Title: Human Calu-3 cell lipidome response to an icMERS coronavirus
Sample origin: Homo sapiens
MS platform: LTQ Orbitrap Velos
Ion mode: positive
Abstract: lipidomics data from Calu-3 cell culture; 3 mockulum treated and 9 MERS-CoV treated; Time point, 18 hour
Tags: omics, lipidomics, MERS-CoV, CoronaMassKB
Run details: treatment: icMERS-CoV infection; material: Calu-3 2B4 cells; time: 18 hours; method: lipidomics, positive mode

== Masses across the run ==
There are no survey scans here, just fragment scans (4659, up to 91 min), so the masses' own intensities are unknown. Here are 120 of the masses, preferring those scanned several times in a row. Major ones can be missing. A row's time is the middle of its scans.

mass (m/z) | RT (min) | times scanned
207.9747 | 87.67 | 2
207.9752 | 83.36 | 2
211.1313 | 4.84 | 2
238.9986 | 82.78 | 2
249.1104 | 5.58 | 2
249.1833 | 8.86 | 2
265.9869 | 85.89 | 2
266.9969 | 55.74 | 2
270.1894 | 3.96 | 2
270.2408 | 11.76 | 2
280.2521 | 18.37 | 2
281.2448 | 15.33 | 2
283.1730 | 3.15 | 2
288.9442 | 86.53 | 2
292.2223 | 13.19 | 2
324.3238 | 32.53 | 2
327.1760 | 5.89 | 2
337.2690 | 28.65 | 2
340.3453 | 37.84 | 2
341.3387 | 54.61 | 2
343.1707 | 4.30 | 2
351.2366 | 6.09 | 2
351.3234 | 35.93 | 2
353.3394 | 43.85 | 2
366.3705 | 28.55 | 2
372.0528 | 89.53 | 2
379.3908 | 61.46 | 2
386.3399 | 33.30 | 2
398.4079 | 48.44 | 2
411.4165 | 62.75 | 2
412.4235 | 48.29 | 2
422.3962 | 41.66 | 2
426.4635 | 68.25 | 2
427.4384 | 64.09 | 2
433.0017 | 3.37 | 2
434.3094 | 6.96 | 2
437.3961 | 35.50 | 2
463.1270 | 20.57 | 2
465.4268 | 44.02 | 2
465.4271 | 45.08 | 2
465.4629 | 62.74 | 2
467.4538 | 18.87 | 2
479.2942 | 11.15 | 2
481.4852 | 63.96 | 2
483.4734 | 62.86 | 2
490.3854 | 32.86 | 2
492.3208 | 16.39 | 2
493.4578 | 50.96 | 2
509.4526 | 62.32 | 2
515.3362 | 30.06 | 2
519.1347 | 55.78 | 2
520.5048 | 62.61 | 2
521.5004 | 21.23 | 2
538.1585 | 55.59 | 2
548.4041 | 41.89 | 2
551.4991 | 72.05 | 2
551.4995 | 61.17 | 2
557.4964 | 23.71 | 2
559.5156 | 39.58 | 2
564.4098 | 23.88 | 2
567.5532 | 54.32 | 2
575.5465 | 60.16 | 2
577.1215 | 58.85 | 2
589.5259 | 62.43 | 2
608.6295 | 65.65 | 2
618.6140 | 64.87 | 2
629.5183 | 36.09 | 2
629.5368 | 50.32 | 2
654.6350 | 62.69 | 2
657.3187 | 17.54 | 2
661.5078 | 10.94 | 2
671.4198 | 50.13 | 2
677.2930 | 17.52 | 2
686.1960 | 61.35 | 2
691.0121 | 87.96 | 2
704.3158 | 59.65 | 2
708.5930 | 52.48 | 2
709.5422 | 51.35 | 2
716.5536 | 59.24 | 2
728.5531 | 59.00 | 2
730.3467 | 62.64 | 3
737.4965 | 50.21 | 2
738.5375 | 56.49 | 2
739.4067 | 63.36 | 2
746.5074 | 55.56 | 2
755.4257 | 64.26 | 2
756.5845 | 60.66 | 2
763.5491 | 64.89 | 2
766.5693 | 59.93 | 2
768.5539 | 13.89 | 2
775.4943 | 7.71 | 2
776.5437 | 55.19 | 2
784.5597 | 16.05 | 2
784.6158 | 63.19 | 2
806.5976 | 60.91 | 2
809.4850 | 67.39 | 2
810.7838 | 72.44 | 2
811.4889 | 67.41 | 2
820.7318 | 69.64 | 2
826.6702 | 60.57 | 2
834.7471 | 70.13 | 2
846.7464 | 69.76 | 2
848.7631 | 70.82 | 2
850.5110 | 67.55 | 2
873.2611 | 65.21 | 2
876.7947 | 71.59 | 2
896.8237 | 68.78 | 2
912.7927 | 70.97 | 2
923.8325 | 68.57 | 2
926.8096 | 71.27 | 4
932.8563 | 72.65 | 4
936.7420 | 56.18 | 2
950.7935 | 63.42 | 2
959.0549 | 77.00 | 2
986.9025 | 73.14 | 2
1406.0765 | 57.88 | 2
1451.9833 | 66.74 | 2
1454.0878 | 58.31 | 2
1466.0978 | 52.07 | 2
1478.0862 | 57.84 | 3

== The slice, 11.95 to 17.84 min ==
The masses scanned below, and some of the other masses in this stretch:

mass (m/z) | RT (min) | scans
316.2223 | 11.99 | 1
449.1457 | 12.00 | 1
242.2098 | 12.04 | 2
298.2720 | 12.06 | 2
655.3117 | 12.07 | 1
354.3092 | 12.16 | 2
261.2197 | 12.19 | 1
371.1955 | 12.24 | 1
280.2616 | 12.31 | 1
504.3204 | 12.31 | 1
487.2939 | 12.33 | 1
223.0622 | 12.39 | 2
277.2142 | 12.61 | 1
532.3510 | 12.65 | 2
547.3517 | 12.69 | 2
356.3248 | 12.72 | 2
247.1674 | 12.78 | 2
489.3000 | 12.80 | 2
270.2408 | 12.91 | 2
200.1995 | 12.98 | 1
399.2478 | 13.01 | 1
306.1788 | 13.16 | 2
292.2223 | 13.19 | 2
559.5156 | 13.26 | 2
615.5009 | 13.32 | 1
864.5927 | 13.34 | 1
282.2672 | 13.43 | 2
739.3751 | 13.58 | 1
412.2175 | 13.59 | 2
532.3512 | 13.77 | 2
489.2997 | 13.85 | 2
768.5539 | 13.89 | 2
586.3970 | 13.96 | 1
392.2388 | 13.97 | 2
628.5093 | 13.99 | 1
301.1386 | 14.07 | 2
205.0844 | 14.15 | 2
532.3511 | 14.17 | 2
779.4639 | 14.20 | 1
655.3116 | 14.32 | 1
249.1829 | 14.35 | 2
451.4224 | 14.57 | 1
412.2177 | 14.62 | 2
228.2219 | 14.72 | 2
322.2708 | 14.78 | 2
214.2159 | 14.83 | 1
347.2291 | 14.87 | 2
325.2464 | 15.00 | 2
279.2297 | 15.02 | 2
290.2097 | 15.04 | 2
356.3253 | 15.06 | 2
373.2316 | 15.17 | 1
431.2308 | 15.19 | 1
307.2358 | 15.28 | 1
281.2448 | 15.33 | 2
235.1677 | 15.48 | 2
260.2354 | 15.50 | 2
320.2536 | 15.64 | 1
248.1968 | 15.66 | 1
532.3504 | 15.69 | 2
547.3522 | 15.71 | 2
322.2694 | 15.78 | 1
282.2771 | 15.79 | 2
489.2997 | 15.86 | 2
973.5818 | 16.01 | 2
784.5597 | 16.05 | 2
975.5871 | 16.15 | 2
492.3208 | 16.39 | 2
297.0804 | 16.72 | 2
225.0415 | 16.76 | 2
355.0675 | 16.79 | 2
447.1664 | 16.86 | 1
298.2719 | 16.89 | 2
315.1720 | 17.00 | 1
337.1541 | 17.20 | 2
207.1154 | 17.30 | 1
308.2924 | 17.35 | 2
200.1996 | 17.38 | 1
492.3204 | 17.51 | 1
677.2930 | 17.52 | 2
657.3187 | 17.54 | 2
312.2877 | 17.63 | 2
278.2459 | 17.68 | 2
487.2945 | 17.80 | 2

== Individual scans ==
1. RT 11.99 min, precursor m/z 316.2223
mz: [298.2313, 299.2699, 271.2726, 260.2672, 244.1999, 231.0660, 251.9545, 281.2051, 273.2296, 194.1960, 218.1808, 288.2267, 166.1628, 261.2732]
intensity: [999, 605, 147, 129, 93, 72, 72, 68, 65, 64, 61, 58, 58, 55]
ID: Best ion formula, uncertain: C18H31NNaO2+. This ion alone may not settle the call.

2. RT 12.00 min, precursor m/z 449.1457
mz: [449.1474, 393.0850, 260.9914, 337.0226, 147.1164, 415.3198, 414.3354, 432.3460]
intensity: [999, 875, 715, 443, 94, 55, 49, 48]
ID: Neutral losses: C4H8 to 393.0850. Small ions: 147.1164 C11H15+. Candidate ion formulas, none certain: C19H31O8P2+, score 0.35; C24H27NaO5P+, score 0.13.

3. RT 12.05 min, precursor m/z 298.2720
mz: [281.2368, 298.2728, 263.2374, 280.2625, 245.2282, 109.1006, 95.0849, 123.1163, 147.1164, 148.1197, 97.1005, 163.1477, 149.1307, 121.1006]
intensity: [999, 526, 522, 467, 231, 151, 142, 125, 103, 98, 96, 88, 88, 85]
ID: Composition C18H36NO2+; not identified further.

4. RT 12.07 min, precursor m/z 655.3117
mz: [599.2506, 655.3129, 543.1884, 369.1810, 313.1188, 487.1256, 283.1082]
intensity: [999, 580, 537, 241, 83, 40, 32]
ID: Neutral losses: C4H8 to 599.2506. Candidate ion formulas, none certain: C40H44N2NaO5+, score 0.19.

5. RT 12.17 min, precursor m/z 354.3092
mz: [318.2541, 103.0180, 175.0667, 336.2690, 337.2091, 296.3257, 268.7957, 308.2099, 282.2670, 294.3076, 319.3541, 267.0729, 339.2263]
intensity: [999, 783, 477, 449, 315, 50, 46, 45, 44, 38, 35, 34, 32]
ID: Likely siloxane background ion. A better scan would help confirm this. Estimated probability 0.93.

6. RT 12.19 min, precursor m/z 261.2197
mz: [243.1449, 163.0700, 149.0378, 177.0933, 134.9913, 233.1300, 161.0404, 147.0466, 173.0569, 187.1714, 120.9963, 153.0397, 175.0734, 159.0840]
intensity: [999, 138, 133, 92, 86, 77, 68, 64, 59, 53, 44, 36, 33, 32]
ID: Composition C18H29O+; not identified further. A better scan would help confirm this. Much of the strong signal is not assigned to this ion.

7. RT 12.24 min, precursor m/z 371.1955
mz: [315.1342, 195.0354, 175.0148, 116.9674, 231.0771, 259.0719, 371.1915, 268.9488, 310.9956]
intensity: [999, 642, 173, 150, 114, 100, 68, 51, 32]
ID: Neutral losses: C4H8 to 315.1342. Candidate ion formulas, none certain: C19H32O5P+, score 0.38.

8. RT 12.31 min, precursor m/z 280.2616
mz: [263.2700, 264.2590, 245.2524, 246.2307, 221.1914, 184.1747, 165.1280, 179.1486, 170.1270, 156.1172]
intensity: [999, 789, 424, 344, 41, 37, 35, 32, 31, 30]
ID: Composition C18H34NO+; not identified further. A better scan would help confirm this. Much of the strong signal is not assigned to this ion.

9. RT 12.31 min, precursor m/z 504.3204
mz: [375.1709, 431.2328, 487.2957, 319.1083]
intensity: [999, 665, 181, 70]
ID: Best ion formula, uncertain: C29H47NO4P+. Estimated probability 0.59.
Ranked candidates for C29H43O4P [M+NH4]+: 0.47 CC(C)(C)c1cc2c(c(C(C)(C)C)c1)OP(=O)(O)Oc1c(cc(C(C)(C)C)cc1C(C)(C)C)C2 | 0.53 something else
Assigned peaks: 319.1083 C17H20O4P+ | 375.1709 C21H28O4P+ | 431.2328 C25H36O4P+ | 487.2957 C29H44O4P+

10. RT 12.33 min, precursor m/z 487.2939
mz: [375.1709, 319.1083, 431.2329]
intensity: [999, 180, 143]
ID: [M+H]+ of C29H43O4P; best candidate, uncertain: CC(C)(C)c1cc2c(c(C(C)(C)C)c1)OP(=O)(O)Oc1c(cc(C(C)(C)C)cc1C(C)(C)C)C2. Estimated probability 0.54. Likely class: Organic phosphoric acids and derivatives.
Ranked candidates for C29H43O4P [M+H]+: 0.54 CC(C)(C)c1cc2c(c(C(C)(C)C)c1)OP(=O)(O)Oc1c(cc(C(C)(C)C)cc1C(C)(C)C)C2 | 0.04 CC(C)(C)c1ccc2c(C(C)(C)C)c1Cc1c(C(C)(C)C)ccc(c1C(C)(C)C)OP(=O)(O)O2 | 0.04 COP1(=O)Oc2c(cc(C(C)(C)C)cc2C(C)(C)C)-c2cc(C(C)(C)C)cc(C(C)(C)C)c2O1 | 0.04 CC(C)(C)c1cc2c(c(C(C)(C)C)c1)Cc1c(cc(C(C)(C)C)cc1C(C)(C)C)OP(=O)(O)O2 | 0.34 something else
Assigned peaks: 319.1083 C17H20O4P+ | 375.1709 C21H28O4P+ | 431.2329 C25H36O4P+

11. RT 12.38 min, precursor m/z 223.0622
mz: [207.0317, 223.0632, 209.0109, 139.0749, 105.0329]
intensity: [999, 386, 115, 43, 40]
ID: Likely siloxane background ion. Estimated probability 0.95.

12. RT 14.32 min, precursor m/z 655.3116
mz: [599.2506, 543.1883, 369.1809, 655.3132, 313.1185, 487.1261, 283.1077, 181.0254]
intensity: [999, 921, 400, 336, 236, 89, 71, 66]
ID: Neutral losses: C4H8 to 599.2506. Candidate ion formulas, none certain: C40H44N2NaO5+, score 0.20.

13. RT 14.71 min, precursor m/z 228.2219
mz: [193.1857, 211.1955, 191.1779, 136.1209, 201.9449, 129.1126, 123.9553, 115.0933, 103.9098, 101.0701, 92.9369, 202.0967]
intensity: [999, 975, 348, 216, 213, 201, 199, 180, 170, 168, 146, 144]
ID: Neutral losses: NH3 to 211.1955, H2O + NH3 to 193.1857.

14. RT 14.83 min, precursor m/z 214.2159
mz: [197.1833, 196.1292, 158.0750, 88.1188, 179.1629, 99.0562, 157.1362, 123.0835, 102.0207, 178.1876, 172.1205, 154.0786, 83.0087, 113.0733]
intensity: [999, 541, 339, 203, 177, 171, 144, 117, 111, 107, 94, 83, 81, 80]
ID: Best ion formula, uncertain: C13H28NO+. A better scan would help confirm this. Much of the strong signal is not assigned to this ion.

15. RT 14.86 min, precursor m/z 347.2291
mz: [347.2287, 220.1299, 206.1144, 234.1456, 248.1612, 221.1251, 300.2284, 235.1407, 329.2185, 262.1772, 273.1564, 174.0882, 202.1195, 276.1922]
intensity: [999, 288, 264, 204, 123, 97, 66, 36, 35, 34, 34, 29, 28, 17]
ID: Best ion formula, uncertain: C18H32N2NaO3+. Estimated probability 0.56.
Assigned peaks: 174.0882 C9H13NNaO+ | 202.1195 C11H17NNaO+ | 206.1144 C10H17NNaO2+ | 220.1299 C11H19NNaO2+ | 221.1251 C10H18N2NaO2+ | 234.1456 C12H21NNaO2+ | 235.1407 C11H20N2NaO2+ | 248.1612 C13H23NNaO2+ | 262.1772 C14H25NNaO2+ | 273.1564 C14H22N2NaO2+ | 276.1922 C15H27NNaO2+ | 329.2185 C18H30N2NaO2+ | 347.2287 C18H32N2NaO3+ (precursor)

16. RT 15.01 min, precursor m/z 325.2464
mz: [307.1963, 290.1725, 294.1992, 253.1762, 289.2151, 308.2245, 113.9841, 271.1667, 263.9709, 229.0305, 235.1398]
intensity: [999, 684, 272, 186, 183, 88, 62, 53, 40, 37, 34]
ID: Best ion formula, uncertain: C18H33N2O3+. A better scan would help confirm this. Much of the strong signal is not assigned to this ion.

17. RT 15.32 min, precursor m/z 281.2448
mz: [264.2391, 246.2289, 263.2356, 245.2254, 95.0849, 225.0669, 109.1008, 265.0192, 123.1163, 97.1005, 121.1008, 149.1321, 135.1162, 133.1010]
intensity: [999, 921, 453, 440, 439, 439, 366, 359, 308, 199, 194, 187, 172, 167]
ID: Composition C18H33O2+; not identified further. Estimated probability 0.99.
Assigned peaks: 95.0849 C7H11+ | 97.1005 C7H13+ | 109.1008 C8H13+ | 121.1008 C9H13+ | 123.1163 C9H15+ | 133.1010 C10H13+ | 135.1162 C10H15+ | 149.1321 C11H17+ | 245.2254 C18H29+ | 263.2356 C18H31O+

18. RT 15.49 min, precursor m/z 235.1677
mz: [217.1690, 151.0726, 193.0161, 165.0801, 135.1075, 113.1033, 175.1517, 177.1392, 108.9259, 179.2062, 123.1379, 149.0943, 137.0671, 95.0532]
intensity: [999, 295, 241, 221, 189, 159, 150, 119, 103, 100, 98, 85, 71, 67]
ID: Composition C15H23O2+; not identified further. A better scan would help confirm this. Much of the strong signal is not assigned to this ion.

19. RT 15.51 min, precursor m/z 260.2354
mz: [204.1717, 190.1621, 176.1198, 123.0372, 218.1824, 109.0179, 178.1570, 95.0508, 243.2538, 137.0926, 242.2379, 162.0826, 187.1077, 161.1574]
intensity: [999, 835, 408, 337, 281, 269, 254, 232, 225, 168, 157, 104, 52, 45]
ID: Composition C18H30N+; not identified further. A better scan would help confirm this. Much of the strong signal is not assigned to this ion.

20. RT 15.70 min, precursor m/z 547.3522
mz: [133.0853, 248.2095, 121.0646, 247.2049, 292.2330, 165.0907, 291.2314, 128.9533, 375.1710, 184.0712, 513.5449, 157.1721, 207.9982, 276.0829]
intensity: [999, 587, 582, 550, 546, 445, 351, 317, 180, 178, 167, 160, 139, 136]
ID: Small ions: 133.0853 C6H13O3+, 121.0646 C8H9O+.

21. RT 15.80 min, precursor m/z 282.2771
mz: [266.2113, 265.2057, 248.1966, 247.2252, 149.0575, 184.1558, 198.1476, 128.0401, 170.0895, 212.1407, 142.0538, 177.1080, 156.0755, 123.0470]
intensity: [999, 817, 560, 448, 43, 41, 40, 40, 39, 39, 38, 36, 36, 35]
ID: Best ion formula, uncertain: C18H36NO+. Much of the strong signal is not assigned to this ion.

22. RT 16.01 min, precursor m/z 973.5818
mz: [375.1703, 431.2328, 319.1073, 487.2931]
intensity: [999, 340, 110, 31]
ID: Best ion formula, uncertain: C58H87O8P2+. Estimated probability 0.83.
Assigned peaks: 375.1703 C21H28O4P+ | 431.2328 C25H36O4P+

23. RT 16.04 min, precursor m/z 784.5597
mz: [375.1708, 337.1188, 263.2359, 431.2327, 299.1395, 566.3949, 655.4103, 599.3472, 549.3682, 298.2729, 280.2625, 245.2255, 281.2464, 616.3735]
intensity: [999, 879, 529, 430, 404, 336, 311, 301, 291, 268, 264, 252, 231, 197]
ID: Not annotated.

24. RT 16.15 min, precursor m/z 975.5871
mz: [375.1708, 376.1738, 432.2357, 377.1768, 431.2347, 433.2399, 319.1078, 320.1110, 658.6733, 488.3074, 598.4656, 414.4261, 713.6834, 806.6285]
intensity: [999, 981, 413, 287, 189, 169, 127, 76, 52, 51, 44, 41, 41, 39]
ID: Best ion formula, uncertain: C58H87O8P2+. The selected precursor is its M+2 isotope peak.

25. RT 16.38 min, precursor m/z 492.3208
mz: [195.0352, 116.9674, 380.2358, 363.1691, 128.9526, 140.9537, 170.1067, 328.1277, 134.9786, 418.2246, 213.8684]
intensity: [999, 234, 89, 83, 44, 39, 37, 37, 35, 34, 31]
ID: Best ion formula, uncertain: C28H47NO4P+. This ion alone may not settle the call. Estimated probability 0.63.

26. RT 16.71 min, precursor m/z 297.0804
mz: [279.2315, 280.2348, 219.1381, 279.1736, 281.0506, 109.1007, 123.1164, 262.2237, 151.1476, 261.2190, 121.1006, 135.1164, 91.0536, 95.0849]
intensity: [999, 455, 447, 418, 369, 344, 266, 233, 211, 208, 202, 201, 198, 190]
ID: Small ions: 135.1164 C10H15+, 123.1164 C9H15+, 121.1006 C9H13+, 109.1007 C8H13+, 95.0849 C7H11+, 91.0536 C7H7+.

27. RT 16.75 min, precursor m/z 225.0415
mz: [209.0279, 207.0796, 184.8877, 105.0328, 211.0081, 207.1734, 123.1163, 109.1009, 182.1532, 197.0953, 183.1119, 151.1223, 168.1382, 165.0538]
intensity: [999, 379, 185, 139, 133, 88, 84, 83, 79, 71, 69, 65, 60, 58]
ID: No annotation.

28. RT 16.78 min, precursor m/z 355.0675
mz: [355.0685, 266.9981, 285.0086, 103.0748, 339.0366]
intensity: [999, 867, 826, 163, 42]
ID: Likely siloxane background ion. Estimated probability 0.95.

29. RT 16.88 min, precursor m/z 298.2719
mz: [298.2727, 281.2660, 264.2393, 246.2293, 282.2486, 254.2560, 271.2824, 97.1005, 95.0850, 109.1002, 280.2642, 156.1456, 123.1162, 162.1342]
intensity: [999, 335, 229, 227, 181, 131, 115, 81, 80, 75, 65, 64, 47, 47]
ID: Best ion formula, uncertain: C18H36NO2+.

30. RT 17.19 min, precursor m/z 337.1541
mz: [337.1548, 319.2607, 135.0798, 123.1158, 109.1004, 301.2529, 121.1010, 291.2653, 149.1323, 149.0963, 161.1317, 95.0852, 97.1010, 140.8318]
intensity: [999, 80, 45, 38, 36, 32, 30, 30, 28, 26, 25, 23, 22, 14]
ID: Small ions: 161.1317 C12H17+, 149.1323 C11H17+, 135.0798 C9H11O+, 123.1158 C9H15+, 121.1010 C9H13+, 109.1004 C8H13+, 97.1010 C7H13+, 95.0852 C7H11+.

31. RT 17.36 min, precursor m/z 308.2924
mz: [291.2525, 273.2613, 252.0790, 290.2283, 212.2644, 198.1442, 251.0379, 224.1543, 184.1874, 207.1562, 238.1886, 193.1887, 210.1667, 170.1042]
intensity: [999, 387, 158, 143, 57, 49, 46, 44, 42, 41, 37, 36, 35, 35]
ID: Composition C20H38NO+; not identified further. A better scan would help confirm this. Much of the strong signal is not assigned to this ion.

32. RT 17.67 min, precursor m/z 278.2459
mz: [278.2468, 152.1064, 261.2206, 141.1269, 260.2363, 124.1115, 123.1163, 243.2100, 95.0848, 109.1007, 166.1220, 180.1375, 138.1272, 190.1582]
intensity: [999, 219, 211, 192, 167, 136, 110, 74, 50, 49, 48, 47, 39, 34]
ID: A weak lead: FA 18:3 amide, C18H31NO, [M+H]+. Estimated probability 0.56.
Assigned peaks: 95.0848 C7H11+ | 109.1007 C8H13+ | 123.1163 C9H15+ | 124.1115 C8H14N+ | 138.1272 C9H16N+ | 141.1269 C9H17O+ | 152.1064 C9H14NO+ | 166.1220 C10H16NO+ | 180.1375 C11H18NO+ | 190.1582 C13H20N+ | 243.2100 C18H27+ | 260.2363 C18H30N+ | 261.2206 C18H29O+ | 278.2468 C18H32NO+ (precursor)

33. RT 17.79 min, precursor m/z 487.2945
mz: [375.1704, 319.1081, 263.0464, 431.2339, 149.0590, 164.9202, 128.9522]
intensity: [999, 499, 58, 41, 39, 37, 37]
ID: [M+H]+ of C29H43O4P; best candidate, uncertain: CC(C)(C)c1cc2c(c(C(C)(C)C)c1)OP(=O)(O)Oc1c(cc(C(C)(C)C)cc1C(C)(C)C)C2. Estimated probability 0.53. Likely class: Organic phosphoric acids and derivatives.
Ranked candidates for C29H43O4P [M+H]+: 0.53 CC(C)(C)c1cc2c(c(C(C)(C)C)c1)OP(=O)(O)Oc1c(cc(C(C)(C)C)cc1C(C)(C)C)C2 | 0.04 CC(C)(C)c1ccc2c(C(C)(C)C)c1Cc1c(C(C)(C)C)ccc(c1C(C)(C)C)OP(=O)(O)O2 | 0.04 COP1(=O)Oc2c(cc(C(C)(C)C)cc2C(C)(C)C)-c2cc(C(C)(C)C)cc(C(C)(C)C)c2O1 | 0.04 CC(C)(C)c1cc2c(c(C(C)(C)C)c1)Cc1c(cc(C(C)(C)C)cc1C(C)(C)C)OP(=O)(O)O2 | 0.35 something else
Assigned peaks: 263.0464 C13H12O4P+ | 319.1081 C17H20O4P+ | 375.1704 C21H28O4P+ | 431.2339 C25H36O4P+

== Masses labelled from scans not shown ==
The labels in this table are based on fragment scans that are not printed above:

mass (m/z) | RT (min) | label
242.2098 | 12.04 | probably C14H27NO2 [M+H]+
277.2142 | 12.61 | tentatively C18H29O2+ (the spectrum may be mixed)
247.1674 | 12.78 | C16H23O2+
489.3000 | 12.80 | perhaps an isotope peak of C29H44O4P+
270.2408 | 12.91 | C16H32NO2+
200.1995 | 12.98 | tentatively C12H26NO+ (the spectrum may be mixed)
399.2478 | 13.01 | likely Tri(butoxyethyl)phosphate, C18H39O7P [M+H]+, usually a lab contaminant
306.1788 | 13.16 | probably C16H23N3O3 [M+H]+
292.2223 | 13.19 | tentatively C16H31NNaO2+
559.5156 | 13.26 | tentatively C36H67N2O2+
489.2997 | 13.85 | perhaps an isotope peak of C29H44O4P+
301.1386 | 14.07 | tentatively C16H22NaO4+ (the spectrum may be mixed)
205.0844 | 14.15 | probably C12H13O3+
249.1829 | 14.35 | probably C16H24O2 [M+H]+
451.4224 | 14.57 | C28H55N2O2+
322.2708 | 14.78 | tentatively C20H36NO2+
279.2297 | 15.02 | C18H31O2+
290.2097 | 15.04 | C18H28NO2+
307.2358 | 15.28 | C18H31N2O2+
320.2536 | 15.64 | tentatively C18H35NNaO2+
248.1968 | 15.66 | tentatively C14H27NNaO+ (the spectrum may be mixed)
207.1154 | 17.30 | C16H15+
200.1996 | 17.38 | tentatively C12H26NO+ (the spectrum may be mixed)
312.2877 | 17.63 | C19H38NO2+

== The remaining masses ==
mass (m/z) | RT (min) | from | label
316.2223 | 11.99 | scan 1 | tentatively C18H31NNaO2+
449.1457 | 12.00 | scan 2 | unknown
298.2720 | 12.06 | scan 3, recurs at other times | probably C18H36NO2+ (perhaps background, or a peak's tail)
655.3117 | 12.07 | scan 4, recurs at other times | unknown (perhaps background, or a peak's tail)
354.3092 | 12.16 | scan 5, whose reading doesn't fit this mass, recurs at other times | unknown (perhaps background, or a peak's tail)
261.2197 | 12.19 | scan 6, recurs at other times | probably C18H29O+ (the spectrum may be mixed) (perhaps background, or a peak's tail)
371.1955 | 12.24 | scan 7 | unknown
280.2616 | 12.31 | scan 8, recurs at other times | probably C18H34NO+ (the spectrum may be mixed) (perhaps background, or a peak's tail)
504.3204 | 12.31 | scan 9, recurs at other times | tentatively C29H47NO4P+ (perhaps background, or a peak's tail)
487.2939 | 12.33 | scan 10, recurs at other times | tentatively CC(C)(C)c1cc2c(c(C(C)(C)C)c1)OP(=O)(O)Oc1c(cc(C(C)(C)C)cc1C(C)(C)C)C2, C29H43O4P [M+H]+, usually a lab contaminant (perhaps background, or a peak's tail)
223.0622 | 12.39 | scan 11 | probably a siloxane background ion
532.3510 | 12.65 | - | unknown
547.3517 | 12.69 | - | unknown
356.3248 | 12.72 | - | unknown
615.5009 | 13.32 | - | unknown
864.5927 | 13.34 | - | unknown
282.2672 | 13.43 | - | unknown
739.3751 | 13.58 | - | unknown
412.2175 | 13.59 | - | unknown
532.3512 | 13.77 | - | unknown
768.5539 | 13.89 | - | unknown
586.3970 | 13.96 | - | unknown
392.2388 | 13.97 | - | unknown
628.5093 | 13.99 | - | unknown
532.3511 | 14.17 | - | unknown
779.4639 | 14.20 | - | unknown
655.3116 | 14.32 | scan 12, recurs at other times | unknown (perhaps background, or a peak's tail)
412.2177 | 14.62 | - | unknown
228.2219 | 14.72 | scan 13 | unknown
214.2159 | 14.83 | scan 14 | tentatively C13H28NO+ (the spectrum may be mixed)
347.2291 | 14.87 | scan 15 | tentatively C18H32N2NaO3+
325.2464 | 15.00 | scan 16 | tentatively C18H33N2O3+ (the spectrum may be mixed)
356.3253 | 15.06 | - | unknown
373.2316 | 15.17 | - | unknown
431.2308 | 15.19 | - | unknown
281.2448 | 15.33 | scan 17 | C18H33O2+
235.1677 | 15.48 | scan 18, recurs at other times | probably C15H23O2+ (the spectrum may be mixed) (perhaps background, or a peak's tail)
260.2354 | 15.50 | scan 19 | probably C18H30N+ (the spectrum may be mixed)
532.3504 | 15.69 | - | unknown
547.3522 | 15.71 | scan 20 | unknown
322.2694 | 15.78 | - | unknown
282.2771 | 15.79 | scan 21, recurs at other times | tentatively C18H36NO+ (the spectrum may be mixed) (perhaps background, or a peak's tail)
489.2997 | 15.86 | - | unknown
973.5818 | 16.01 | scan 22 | tentatively C58H87O8P2+
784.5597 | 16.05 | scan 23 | unknown
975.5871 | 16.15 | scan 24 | perhaps an isotope peak of C58H87O8P2+
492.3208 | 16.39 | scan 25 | tentatively C28H47NO4P+
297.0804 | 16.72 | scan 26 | unknown
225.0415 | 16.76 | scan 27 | unknown
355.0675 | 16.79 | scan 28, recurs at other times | probably a siloxane background ion (perhaps background, or a peak's tail)
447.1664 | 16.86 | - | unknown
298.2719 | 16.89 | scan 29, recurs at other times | tentatively C18H36NO2+ (perhaps background, or a peak's tail)
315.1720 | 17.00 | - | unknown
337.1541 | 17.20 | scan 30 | unknown
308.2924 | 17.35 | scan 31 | probably C20H38NO+ (the spectrum may be mixed)
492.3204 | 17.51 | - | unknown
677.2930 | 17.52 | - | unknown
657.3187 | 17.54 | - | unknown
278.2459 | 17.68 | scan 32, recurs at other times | tentatively FA 18:3 amide, C18H31NO [M+H]+ (perhaps background, or a peak's tail)
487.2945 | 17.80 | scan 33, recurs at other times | tentatively CC(C)(C)c1cc2c(c(C(C)(C)C)c1)OP(=O)(O)Oc1c(cc(C(C)(C)C)cc1C(C)(C)C)C2, C29H43O4P [M+H]+, usually a lab contaminant (perhaps background, or a peak's tail)